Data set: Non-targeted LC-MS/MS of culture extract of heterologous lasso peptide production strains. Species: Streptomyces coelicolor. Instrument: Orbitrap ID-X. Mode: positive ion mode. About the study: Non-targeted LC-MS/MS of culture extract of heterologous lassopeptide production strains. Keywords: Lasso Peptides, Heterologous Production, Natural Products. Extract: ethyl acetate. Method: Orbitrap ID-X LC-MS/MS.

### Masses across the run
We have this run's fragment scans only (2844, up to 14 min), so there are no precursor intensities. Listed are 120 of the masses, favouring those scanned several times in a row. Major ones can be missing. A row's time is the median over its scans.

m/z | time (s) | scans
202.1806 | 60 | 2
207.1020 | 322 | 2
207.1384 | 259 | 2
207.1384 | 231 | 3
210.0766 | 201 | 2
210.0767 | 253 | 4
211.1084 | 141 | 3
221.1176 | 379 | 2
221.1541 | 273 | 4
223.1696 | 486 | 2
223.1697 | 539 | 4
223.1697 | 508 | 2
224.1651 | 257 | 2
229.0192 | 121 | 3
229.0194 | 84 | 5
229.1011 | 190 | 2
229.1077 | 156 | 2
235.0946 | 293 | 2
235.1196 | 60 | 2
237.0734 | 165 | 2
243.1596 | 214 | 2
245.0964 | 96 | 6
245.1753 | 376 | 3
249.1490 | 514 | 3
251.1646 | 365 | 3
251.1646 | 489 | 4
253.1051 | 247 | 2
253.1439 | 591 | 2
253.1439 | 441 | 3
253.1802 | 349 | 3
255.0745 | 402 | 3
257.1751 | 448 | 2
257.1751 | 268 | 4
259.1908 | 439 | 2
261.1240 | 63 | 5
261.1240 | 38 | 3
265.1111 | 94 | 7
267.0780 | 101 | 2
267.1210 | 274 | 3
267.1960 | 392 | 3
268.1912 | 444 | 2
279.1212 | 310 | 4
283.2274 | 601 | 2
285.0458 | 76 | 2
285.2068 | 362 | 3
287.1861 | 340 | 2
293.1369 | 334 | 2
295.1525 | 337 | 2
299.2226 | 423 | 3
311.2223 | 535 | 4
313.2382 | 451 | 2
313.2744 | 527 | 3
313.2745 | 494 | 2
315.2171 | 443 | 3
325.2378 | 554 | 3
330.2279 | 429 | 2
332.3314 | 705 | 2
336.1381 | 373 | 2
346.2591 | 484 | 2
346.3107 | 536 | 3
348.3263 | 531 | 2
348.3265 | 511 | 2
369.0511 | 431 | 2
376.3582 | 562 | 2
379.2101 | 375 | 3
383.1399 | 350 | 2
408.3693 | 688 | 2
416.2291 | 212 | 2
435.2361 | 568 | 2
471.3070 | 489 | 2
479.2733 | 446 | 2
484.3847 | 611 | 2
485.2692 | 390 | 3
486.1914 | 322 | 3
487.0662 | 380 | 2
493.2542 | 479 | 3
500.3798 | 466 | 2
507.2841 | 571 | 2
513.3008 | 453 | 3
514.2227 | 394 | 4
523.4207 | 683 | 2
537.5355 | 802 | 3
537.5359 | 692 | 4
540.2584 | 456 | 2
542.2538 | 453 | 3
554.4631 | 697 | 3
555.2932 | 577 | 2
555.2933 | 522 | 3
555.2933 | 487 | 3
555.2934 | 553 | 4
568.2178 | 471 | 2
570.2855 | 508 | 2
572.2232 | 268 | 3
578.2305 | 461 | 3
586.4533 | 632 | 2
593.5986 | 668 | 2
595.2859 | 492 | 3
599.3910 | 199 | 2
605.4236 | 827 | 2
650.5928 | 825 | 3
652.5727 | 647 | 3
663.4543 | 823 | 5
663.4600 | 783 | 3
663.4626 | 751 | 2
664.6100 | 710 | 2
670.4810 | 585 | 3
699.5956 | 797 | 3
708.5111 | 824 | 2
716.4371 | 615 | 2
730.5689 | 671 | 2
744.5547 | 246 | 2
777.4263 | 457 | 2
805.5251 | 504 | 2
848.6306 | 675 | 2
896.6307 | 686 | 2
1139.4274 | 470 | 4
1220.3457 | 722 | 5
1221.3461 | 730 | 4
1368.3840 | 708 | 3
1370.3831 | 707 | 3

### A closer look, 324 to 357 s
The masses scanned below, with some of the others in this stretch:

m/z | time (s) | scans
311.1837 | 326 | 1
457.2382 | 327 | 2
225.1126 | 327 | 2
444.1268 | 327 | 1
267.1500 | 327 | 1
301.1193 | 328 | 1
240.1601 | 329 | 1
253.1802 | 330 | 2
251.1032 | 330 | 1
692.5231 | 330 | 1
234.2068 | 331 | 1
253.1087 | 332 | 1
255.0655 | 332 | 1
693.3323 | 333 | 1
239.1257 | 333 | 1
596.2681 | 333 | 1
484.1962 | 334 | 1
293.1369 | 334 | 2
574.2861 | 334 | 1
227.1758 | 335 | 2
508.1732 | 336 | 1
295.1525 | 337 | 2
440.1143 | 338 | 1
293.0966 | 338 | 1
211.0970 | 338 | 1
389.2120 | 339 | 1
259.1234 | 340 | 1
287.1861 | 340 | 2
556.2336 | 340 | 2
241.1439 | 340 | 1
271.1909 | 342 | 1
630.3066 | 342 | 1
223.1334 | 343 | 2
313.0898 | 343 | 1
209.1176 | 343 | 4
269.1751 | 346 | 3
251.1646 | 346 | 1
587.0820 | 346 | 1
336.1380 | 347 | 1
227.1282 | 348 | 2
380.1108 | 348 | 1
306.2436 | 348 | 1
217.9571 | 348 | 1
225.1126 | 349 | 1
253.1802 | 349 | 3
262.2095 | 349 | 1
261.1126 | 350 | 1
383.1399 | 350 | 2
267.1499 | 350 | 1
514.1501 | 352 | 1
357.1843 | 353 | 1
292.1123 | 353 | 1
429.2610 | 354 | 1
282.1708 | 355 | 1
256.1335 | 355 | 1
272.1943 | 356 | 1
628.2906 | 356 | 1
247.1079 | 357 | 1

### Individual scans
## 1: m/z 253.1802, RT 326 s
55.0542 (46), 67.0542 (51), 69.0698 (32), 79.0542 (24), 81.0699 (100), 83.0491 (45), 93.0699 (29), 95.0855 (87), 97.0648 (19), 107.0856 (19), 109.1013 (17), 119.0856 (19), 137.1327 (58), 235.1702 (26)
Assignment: Ion formula C15H25O3+; adduct and structure open.
Peak assignments: 55.0542 C4H7+; 67.0542 C5H7+; 69.0698 C5H9+; 79.0542 C6H7+; 81.0699 C6H9+; 83.0491 C5H7O+; 93.0699 C7H9+; 95.0855 C7H11+; 97.0648 C6H9O+; 107.0856 C8H11+; 109.1013 C8H13+; 119.0856 C9H11+; 137.1327 C10H17+

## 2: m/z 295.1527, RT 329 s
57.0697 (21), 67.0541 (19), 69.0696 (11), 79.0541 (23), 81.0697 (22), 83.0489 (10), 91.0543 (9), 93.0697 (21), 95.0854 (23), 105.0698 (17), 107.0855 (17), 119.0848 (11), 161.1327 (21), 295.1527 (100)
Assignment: Ion formula C14H24NaO5+; adduct and structure open. Another ion of the same compound would help confirm this.
Peak assignments: 57.0697 C4H9+; 67.0541 C5H7+; 69.0696 C5H9+; 79.0541 C6H7+; 81.0697 C6H9+; 83.0489 C5H7O+; 91.0543 C7H7+; 93.0697 C7H9+; 95.0854 C7H11+; 105.0698 C8H9+; 107.0855 C8H11+; 119.0848 C9H11+; 161.1327 C12H17+; 295.1527 C14H24NaO5+ precursor

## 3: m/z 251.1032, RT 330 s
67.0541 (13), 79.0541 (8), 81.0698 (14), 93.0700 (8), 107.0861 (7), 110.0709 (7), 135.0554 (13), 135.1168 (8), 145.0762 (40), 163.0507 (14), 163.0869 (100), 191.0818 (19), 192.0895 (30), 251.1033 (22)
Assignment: Likely formula C12H14N2O4 ([M+H]+, ion C12H15N2O4+).
Peak assignments: 67.0541 C5H7+; 79.0541 C6H7+; 81.0698 C6H9+; 93.0700 C7H9+; 107.0861 C8H11+; 135.0554 C7H7N2O+; 135.1168 C10H15+; 145.0762 C9H9N2+; 163.0507 C8H7N2O2+ (loss of C4H8O2); 163.0869 C9H11N2O+ (loss of C3H4O3); 191.0818 C10H11N2O2+ (loss of C2H4O2); 192.0895 C10H12N2O2+•; 251.1033 C12H15N2O4+ precursor

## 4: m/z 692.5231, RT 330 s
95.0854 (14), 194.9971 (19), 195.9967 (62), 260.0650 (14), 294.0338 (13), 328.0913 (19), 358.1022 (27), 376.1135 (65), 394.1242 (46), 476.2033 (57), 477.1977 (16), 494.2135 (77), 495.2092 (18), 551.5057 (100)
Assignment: PE 32:0, C37H74NO8P, [M+H]+; phosphatidylethanolamine by its class-specific fragments.
Peak assignments: 95.0854 C7H11+

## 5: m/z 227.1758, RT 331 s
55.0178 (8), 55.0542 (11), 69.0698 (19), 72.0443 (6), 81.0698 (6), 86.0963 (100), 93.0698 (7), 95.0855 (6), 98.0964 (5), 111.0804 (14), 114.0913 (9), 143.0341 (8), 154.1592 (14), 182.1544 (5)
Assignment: Likely formula C12H22N2O2 ([M+H]+, ion C12H23N2O2+). Class: Carboxylic acids and derivatives.
Peak assignments: 55.0178 C3H3O+; 55.0542 C4H7+; 69.0698 C5H9+; 72.0443 C3H6NO+; 81.0698 C6H9+; 86.0963 C5H12N+; 93.0698 C7H9+; 95.0855 C7H11+; 98.0964 C6H12N+; 111.0804 C7H11O+; 114.0913 C6H12NO+; 154.1592 C10H20N+ (loss of C2H3NO2); 182.1544 C11H20NO+ (loss of CH3NO)
Ranked candidates for C12H22N2O2 [M+H]+: Cyclo(L-leucyl-leucyl), CC(C)CC1NC(=O)C(CC(C)C)NC1=O (11%); Cyclo-(Leu-Ile), CCC(C)C1N=C(O)C(CC(C)C)N=C1O (7%); cyclo(L-isoleucyl-isoleucyl), CCC(C)C1NC(=O)C(C(C)CC)NC1=O (3%); none of these (79%)

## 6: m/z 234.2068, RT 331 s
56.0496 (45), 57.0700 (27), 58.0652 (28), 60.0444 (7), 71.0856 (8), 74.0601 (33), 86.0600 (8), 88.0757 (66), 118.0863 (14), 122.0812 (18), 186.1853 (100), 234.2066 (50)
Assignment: Ion formula C12H28NO3+; adduct and structure open. Class: Organonitrogen compounds.
Peak assignments: 56.0496 C3H6N+; 57.0700 C4H9+; 58.0652 C3H8N+; 60.0444 C2H6NO+; 71.0856 C5H11+; 74.0601 C3H8NO+; 86.0600 C4H8NO+; 88.0757 C4H10NO+; 118.0863 C5H12NO2+; 122.0812 C4H12NO3+; 186.1853 C11H24NO+ (loss of CH4O2); 234.2066 C12H28NO3+ precursor

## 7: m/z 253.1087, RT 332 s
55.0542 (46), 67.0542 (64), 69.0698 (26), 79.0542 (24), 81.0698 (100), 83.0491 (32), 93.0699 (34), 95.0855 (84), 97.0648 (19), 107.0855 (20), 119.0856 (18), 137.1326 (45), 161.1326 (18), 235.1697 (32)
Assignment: Tentative composition C13H17O5+. This spectrum alone may not be enough to confirm it.
Peak assignments: 55.0542 C4H7+; 67.0542 C5H7+; 69.0698 C5H9+; 79.0542 C6H7+; 81.0698 C6H9+; 83.0491 C5H7O+; 93.0699 C7H9+; 95.0855 C7H11+; 97.0648 C6H9O+; 107.0855 C8H11+; 119.0856 C9H11+; 137.1326 C10H17+

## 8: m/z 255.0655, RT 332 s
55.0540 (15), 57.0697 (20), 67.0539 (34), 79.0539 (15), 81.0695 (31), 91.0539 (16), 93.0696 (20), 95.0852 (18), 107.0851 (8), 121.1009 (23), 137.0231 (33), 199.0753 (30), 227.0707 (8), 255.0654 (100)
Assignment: Ion formula C15H11O4+; adduct and structure open.

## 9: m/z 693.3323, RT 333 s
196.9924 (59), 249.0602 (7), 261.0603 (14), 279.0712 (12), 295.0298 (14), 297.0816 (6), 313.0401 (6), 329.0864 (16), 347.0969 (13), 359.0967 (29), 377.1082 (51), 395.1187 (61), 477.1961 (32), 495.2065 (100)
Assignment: Tentative formulas, best first: C32H53O16+, score 0.36.

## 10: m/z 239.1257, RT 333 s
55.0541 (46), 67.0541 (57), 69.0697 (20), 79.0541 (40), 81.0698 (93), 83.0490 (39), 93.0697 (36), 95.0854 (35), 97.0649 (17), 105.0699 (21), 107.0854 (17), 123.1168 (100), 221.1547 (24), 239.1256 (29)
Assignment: Tentative composition C11H20NaO4+. This spectrum alone may not be enough to confirm it.
Peak assignments: 55.0541 C4H7+; 67.0541 C5H7+; 69.0697 C5H9+; 79.0541 C6H7+; 81.0698 C6H9+; 83.0490 C5H7O+; 93.0697 C7H9+; 95.0854 C7H11+; 97.0649 C6H9O+; 105.0699 C8H9+; 107.0854 C8H11+; 123.1168 C9H15+; 239.1256 C11H20NaO4+ precursor

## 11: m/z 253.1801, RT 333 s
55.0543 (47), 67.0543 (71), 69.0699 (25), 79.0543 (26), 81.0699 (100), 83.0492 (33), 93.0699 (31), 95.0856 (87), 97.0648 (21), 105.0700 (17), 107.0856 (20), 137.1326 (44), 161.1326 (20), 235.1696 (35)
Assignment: Ion formula C15H25O3+; adduct and structure open.
Peak assignments: 55.0543 C4H7+; 67.0543 C5H7+; 69.0699 C5H9+; 79.0543 C6H7+; 81.0699 C6H9+; 83.0492 C5H7O+; 93.0699 C7H9+; 95.0856 C7H11+; 97.0648 C6H9O+; 105.0700 C8H9+; 107.0856 C8H11+; 137.1326 C10H17+; 161.1326 C12H17+ (loss of C3H8O3); 235.1696 C15H23O2+ (loss of H2O)

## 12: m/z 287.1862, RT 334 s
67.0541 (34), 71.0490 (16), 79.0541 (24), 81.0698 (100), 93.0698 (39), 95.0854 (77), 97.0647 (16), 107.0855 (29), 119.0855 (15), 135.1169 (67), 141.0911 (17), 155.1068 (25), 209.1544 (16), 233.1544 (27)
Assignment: Tentative composition C15H27O5+.
Peak assignments: 67.0541 C5H7+; 71.0490 C4H7O+; 79.0541 C6H7+; 81.0698 C6H9+; 93.0698 C7H9+; 95.0854 C7H11+; 97.0647 C6H9O+; 107.0855 C8H11+; 119.0855 C9H11+; 135.1169 C10H15+; 141.0911 C8H13O2+; 155.1068 C9H15O2+; 209.1544 C13H21O2+ (loss of C2H6O3)

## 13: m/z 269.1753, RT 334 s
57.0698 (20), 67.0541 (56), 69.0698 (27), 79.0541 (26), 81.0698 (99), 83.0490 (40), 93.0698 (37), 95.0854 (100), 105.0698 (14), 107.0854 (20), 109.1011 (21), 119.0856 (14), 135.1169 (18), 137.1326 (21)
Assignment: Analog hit: a known compound | C=C(C(=O)O)C1CCC2(C)CCCC(=C)C2C1O | [M+H]+ | delta +18.0106 | +H2O. 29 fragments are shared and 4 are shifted. Ion formula C15H25O4+. The link is tentative.
Peak assignments: 67.0541 C5H7+; 69.0698 C5H9+; 79.0541 C6H7+; 81.0698 C6H9+; 93.0698 C7H9+; 95.0854 C7H11+; 105.0698 C8H9+; 107.0854 C8H11+; 109.1011 C8H13+; 119.0856 C9H11+

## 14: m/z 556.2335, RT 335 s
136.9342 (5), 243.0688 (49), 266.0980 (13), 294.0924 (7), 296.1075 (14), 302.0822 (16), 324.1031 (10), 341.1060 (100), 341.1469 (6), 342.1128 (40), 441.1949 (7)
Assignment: Tentative formulas, best first: C25H38N3O9S+, score 0.13.

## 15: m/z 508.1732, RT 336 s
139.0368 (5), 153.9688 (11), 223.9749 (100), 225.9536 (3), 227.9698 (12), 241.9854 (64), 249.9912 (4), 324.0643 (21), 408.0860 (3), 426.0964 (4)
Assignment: Tentative formulas, best first: C21H31N3NaO8S+, score 0.09.

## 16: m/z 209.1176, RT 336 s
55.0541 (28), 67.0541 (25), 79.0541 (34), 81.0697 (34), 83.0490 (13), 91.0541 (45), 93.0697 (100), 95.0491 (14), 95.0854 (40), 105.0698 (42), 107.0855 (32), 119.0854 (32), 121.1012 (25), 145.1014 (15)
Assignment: Ion formula C12H17O3+; adduct and structure open.
Peak assignments: 55.0541 C4H7+; 67.0541 C5H7+; 79.0541 C6H7+; 81.0697 C6H9+; 83.0490 C5H7O+; 91.0541 C7H7+; 93.0697 C7H9+; 95.0491 C6H7O+; 95.0854 C7H11+; 105.0698 C8H9+; 107.0855 C8H11+; 119.0854 C9H11+ (loss of C3H6O3); 121.1012 C9H13+ (loss of C3H4O3); 145.1014 C11H13+ (loss of CH2O2 + H2O)

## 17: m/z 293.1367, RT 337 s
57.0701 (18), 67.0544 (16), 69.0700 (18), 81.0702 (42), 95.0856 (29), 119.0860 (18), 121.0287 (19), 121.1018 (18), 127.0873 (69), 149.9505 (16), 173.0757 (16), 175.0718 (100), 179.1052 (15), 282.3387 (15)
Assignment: Low-mass fragments fit 119.0860 C9H11+, 95.0856 C7H11+, 81.0702 C6H9+, 69.0700 C5H9+, 67.0544 C5H7+, 57.0701 C4H9+.

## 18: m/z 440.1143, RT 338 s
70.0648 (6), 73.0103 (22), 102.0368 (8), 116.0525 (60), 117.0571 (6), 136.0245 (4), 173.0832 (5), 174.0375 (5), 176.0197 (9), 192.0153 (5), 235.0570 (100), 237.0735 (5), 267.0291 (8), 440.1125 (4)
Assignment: Low-mass fragments fit 70.0648 C4H8N+.

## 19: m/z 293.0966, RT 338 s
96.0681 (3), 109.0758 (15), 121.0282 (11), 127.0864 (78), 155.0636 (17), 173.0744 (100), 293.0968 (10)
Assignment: Tentative formulas, best first: C14H17N2O3S+, score 0.53. Top candidate: [M+H]+ of C14H16N2O3S. Under C14H17N2O3S+: assigned ions: 173.0744 C7H13N2OS+, 155.0636 C7H11N2S+, 127.0864 C6H11N2O+, 121.0282 C7H5O2+, 109.0758 C6H9N2+.

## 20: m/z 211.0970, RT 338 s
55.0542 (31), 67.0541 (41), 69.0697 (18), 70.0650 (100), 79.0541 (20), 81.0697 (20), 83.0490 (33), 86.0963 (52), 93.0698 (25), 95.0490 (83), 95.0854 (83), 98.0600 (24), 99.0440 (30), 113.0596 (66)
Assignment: Precursor loses C5H8O4 to 79.0541. Low-mass fragments fit 113.0596 C6H9O2+, 99.0440 C5H7O2+, 95.0854 C7H11+, 95.0490 C6H7O+, 93.0698 C7H9+, 83.0490 C5H7O+, 81.0697 C6H9+, 79.0541 C6H7+, 70.0650 C4H8N+, 69.0697 C5H9+, 67.0541 C5H7+, 55.0542 C4H7+. Possible markers: 70.0650 (proline immonium).

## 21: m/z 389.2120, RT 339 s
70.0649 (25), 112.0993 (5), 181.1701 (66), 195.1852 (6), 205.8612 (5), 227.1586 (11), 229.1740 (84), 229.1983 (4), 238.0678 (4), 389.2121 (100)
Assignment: Precursor loses C6H10O5 to 227.1586. Low-mass fragments fit 70.0649 C4H8N+. Possible markers: 70.0649 (proline immonium).

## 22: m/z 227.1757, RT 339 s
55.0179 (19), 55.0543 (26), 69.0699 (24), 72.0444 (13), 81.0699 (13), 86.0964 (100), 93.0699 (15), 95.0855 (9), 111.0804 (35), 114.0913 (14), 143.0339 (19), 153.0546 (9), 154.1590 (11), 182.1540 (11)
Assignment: Likely formula C12H22N2O2 ([M+H]+, ion C12H23N2O2+). Class: Carboxylic acids and derivatives.
Peak assignments: 55.0179 C3H3O+; 55.0543 C4H7+; 69.0699 C5H9+; 72.0444 C3H6NO+; 81.0699 C6H9+; 86.0964 C5H12N+; 93.0699 C7H9+; 95.0855 C7H11+; 111.0804 C7H11O+; 114.0913 C6H12NO+; 154.1590 C10H20N+ (loss of C2H3NO2); 182.1540 C11H20NO+ (loss of CH3NO)
Ranked candidates for C12H22N2O2 [M+H]+: Cyclo(L-leucyl-leucyl), CC(C)CC1NC(=O)C(CC(C)C)NC1=O (10%); Cyclo-(Leu-Ile), CCC(C)C1N=C(O)C(CC(C)C)N=C1O (7%); cyclo(L-isoleucyl-isoleucyl), CCC(C)C1NC(=O)C(C(C)CC)NC1=O (3%); none of these (80%)

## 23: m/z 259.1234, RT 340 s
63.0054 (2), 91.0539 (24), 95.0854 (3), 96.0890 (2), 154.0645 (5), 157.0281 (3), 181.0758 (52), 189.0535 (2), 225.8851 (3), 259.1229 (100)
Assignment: Likely formula C18H14N2 ([M+H]+, ion C18H15N2+).
Peak assignments: 91.0539 C7H7+; 154.0645 C11H8N+; 181.0758 C12H9N2+ (loss of C6H6); 259.1229 C18H15N2+ precursor
Ranked candidates for C18H14N2 [M+H]+: 1-benzyl-9H-pyrido[3,4-b]indole, c1ccc(Cc2nccc3c2[nH]c2ccccc23)cc1 (16%); Marinoquinoline C, c1ccc(Cc2nc3ccccc3c3cc[nH]c23)cc1 (7%); none of these (77%)

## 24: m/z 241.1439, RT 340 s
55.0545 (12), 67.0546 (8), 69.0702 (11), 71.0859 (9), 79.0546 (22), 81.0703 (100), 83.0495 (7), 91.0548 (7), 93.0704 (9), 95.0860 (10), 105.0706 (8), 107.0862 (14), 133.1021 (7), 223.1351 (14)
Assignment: Likely formula C13H20O4 ([M+H]+, ion C13H21O4+).
Peak assignments: 55.0545 C4H7+; 67.0546 C5H7+; 69.0702 C5H9+; 71.0859 C5H11+; 79.0546 C6H7+; 81.0703 C6H9+; 83.0495 C5H7O+; 91.0548 C7H7+; 93.0704 C7H9+; 95.0860 C7H11+; 105.0706 C8H9+; 107.0862 C8H11+

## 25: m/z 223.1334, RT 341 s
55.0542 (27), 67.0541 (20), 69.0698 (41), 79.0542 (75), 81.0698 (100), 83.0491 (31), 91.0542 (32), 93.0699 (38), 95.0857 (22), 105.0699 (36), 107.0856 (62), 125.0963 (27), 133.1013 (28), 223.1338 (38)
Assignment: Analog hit: Jasmonic acid | CCC=CCC1C(=O)CCC1CC(=O)O | [M+H]+ | delta +12.0000 | +C. (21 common, 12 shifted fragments) So [M+H]+ of C13H18O3. The link is tentative.
Peak assignments: 55.0542 C4H7+; 67.0541 C5H7+; 69.0698 C5H9+; 79.0542 C6H7+; 81.0698 C6H9+; 83.0491 C5H7O+; 91.0542 C7H7+; 93.0699 C7H9+; 95.0857 C7H11+; 105.0699 C8H9+; 107.0856 C8H11+; 133.1013 C10H13+ (loss of C3H6O3); 223.1338 C13H19O3+ precursor

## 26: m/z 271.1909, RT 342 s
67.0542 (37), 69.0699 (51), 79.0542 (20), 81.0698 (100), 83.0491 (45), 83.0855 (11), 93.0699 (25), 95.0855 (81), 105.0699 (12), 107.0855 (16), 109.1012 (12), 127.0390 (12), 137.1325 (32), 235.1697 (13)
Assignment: Likely formula C15H26O4 ([M+H]+, ion C15H27O4+).
Peak assignments: 67.0542 C5H7+; 69.0699 C5H9+; 79.0542 C6H7+; 81.0698 C6H9+; 83.0491 C5H7O+; 83.0855 C6H11+; 93.0699 C7H9+; 95.0855 C7H11+; 105.0699 C8H9+; 107.0855 C8H11+; 109.1012 C8H13+; 127.0390 C6H7O3+; 137.1325 C10H17+; 235.1697 C15H23O2+ (loss of 2 H2O)

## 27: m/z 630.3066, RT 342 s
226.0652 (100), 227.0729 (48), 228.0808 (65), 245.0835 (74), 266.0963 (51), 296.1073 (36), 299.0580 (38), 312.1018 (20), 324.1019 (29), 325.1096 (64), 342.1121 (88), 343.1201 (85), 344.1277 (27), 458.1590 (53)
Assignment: Tentative formulas, best first: C37H44NO8+, score 0.33.

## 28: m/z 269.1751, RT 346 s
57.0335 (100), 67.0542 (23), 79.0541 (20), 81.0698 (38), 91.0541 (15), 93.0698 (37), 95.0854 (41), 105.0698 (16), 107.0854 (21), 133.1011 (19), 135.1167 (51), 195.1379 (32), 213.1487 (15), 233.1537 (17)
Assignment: Ion formula C15H25O4+; adduct and structure open.
Peak assignments: 57.0335 C3H5O+; 67.0542 C5H7+; 79.0541 C6H7+; 81.0698 C6H9+; 91.0541 C7H7+; 93.0698 C7H9+; 95.0854 C7H11+; 105.0698 C8H9+; 107.0854 C8H11+; 133.1011 C10H13+; 135.1167 C10H15+; 195.1379 C12H19O2+ (loss of C3H6O2); 213.1487 C12H21O3+ (loss of C3H4O); 233.1537 C15H21O2+ (loss of 2 H2O)

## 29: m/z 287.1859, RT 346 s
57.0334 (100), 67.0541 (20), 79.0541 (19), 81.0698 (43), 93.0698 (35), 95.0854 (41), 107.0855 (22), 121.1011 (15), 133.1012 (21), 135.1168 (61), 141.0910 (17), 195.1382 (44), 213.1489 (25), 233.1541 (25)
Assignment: Ion formula C15H27O5+; adduct and structure open.
Peak assignments: 57.0334 C3H5O+; 67.0541 C5H7+; 79.0541 C6H7+; 81.0698 C6H9+; 93.0698 C7H9+; 95.0854 C7H11+; 107.0855 C8H11+; 121.1011 C9H13+; 133.1012 C10H13+; 135.1168 C10H15+; 141.0910 C8H13O2+; 195.1382 C12H19O2+ (loss of C3H8O3); 213.1489 C12H21O3+ (loss of C3H6O2); 233.1541 C15H21O2+ (loss of 3 H2O)

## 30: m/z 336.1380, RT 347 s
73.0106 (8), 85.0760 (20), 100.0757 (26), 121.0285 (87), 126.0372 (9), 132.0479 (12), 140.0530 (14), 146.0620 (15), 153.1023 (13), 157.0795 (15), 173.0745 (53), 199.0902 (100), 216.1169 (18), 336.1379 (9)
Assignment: Tentatively Spoxazomicin A, CC(=O)NCC1CSC(C2COC(c3ccccc3O)=N2)N1C or a related isomer (C16H21N3O3S, [M+H]+).
Peak assignments: 73.0106 C3H5S+; 85.0760 C4H9N2+; 100.0757 C5H10NO+; 121.0285 C7H5O2+; 126.0372 C6H8NS+; 132.0479 C5H10NOS+; 140.0530 C7H10NS+; 153.1023 C8H13N2O+; 157.0795 C7H13N2S+; 173.0745 C7H13N2OS+; 199.0902 C9H15N2OS+; 216.1169 C9H18N3OS+; 336.1379 C16H22N3O3S+ precursor
Ranked candidates for C16H21N3O3S [M+H]+: Spoxazomicin A, CC(=O)NCC1CSC(C2COC(c3ccccc3O)=N2)N1C (42%); none of these (58%)

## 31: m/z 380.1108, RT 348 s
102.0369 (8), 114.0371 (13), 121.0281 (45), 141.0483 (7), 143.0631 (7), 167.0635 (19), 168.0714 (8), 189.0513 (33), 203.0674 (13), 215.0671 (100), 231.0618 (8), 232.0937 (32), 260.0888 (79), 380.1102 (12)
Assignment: Tentative formulas, best first: C17H22N3O3S2+, score 0.61. Top candidate: [M+H]+ of C17H21N3O3S2. Under C17H22N3O3S2+: fragment formulas: 260.0888 C10H18N3OS2+, 232.0937 C9H18N3S2+, 231.0618 C9H15N2OS2+, 215.0671 C9H15N2S2+, 203.0674 C8H15N2S2+, 189.0513 C7H13N2S2+, 167.0635 C8H11N2S+, 143.0631 C6H11N2S+, 141.0483 C6H9N2S+, 121.0281 C7H5O2+, 114.0371 C5H8NS+, 102.0369 C4H8NS+.

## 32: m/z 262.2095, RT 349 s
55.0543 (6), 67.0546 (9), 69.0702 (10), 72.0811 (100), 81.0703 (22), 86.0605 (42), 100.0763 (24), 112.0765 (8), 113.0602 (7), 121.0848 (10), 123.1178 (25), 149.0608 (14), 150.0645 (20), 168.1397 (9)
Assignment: Low-mass fragments fit 55.0543 C4H7+.

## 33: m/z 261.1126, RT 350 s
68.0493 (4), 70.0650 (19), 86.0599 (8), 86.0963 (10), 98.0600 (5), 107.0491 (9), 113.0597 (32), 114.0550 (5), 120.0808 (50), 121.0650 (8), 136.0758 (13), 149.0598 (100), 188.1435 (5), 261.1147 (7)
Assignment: Low-mass fragments fit 136.0758 C8H10NO+, 121.0650 C8H9O+, 120.0808 C8H10N+, 113.0597 C6H9O2+, 107.0491 C7H7O+, 98.0600 C5H8NO+, 86.0963 C5H12N+, 86.0599 C4H8NO+, 70.0650 C4H8N+. Possible markers: 120.0808 (phenylalanine immonium), 70.0650 (proline immonium).

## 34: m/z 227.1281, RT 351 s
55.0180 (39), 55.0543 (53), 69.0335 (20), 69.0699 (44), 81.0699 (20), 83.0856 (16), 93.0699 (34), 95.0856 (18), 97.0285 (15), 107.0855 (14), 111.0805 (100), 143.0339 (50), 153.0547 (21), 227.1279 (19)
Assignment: Ion formula C12H19O4+; adduct and structure open.
Peak assignments: 55.0180 C3H3O+; 55.0543 C4H7+; 69.0335 C4H5O+; 69.0699 C5H9+; 81.0699 C6H9+; 83.0856 C6H11+; 93.0699 C7H9+; 95.0856 C7H11+; 97.0285 C5H5O2+; 107.0855 C8H11+; 111.0805 C7H11O+; 143.0339 C6H7O4+ (loss of C6H12); 153.0547 C8H9O3+ (loss of C4H10O); 227.1279 C12H19O4+ precursor

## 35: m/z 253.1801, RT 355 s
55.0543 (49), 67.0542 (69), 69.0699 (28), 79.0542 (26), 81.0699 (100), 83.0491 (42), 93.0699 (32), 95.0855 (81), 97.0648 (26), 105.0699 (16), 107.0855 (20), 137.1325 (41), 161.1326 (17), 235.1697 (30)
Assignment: Ion formula C15H25O3+; adduct and structure open.
Peak assignments: 55.0543 C4H7+; 67.0542 C5H7+; 69.0699 C5H9+; 79.0542 C6H7+; 81.0699 C6H9+; 83.0491 C5H7O+; 93.0699 C7H9+; 95.0855 C7H11+; 97.0648 C6H9O+; 105.0699 C8H9+; 107.0855 C8H11+; 137.1325 C10H17+; 161.1326 C12H17+ (loss of C3H8O3); 235.1697 C15H23O2+ (loss of H2O)

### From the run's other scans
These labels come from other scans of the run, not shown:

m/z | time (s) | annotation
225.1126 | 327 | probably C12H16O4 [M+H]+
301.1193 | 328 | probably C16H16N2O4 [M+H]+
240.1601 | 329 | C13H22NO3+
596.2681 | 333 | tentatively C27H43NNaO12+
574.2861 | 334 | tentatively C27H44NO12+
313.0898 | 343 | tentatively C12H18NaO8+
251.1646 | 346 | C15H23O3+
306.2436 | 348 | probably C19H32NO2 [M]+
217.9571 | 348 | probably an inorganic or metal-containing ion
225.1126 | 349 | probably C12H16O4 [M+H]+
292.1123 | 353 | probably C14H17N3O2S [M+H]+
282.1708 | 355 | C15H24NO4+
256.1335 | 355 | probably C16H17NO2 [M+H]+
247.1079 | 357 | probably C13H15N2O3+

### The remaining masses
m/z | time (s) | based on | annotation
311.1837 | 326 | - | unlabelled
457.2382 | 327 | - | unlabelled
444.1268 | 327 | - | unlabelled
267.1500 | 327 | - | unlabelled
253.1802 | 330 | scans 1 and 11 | C15H25O3+
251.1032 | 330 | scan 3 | probably C12H14N2O4 [M+H]+
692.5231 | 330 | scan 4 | PE 32:0, C37H74NO8P [M+H]+
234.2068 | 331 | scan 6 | C12H28NO3+
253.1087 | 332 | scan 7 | tentatively C13H17O5+
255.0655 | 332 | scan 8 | probably C15H11O4+
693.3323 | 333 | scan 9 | unlabelled
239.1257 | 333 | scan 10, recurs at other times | tentatively C11H20NaO4+ (perhaps background, or a peak's tail)
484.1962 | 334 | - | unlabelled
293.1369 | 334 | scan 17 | unlabelled
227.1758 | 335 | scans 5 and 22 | probably C12H22N2O2 [M+H]+
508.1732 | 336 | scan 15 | unlabelled
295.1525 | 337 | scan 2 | probably C14H24NaO5+
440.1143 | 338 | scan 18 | unlabelled
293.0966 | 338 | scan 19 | unlabelled
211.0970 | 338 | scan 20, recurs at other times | unlabelled (perhaps background, or a peak's tail)
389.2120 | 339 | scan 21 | unlabelled
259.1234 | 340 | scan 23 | probably C18H14N2 [M+H]+
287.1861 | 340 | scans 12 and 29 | tentatively C15H27O5+
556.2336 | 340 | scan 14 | unlabelled
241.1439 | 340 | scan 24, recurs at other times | probably C13H20O4 [M+H]+ (perhaps background, or a peak's tail)
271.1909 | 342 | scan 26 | probably C15H26O4 [M+H]+
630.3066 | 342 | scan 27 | unlabelled
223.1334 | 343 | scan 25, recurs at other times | probably C13H18O3 [M+H]+ (perhaps background, or a peak's tail)
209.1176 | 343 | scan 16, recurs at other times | C12H17O3+ (perhaps background, or a peak's tail)
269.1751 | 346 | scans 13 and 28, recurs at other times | C15H25O4+ (perhaps background, or a peak's tail)
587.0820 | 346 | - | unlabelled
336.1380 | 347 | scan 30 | tentatively Spoxazomicin A or an isomer, C16H21N3O3S [M+H]+
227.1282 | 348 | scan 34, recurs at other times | C12H19O4+ (perhaps background, or a peak's tail)
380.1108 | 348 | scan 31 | unlabelled
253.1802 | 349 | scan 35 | C15H25O3+
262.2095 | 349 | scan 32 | unlabelled
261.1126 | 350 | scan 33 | unlabelled
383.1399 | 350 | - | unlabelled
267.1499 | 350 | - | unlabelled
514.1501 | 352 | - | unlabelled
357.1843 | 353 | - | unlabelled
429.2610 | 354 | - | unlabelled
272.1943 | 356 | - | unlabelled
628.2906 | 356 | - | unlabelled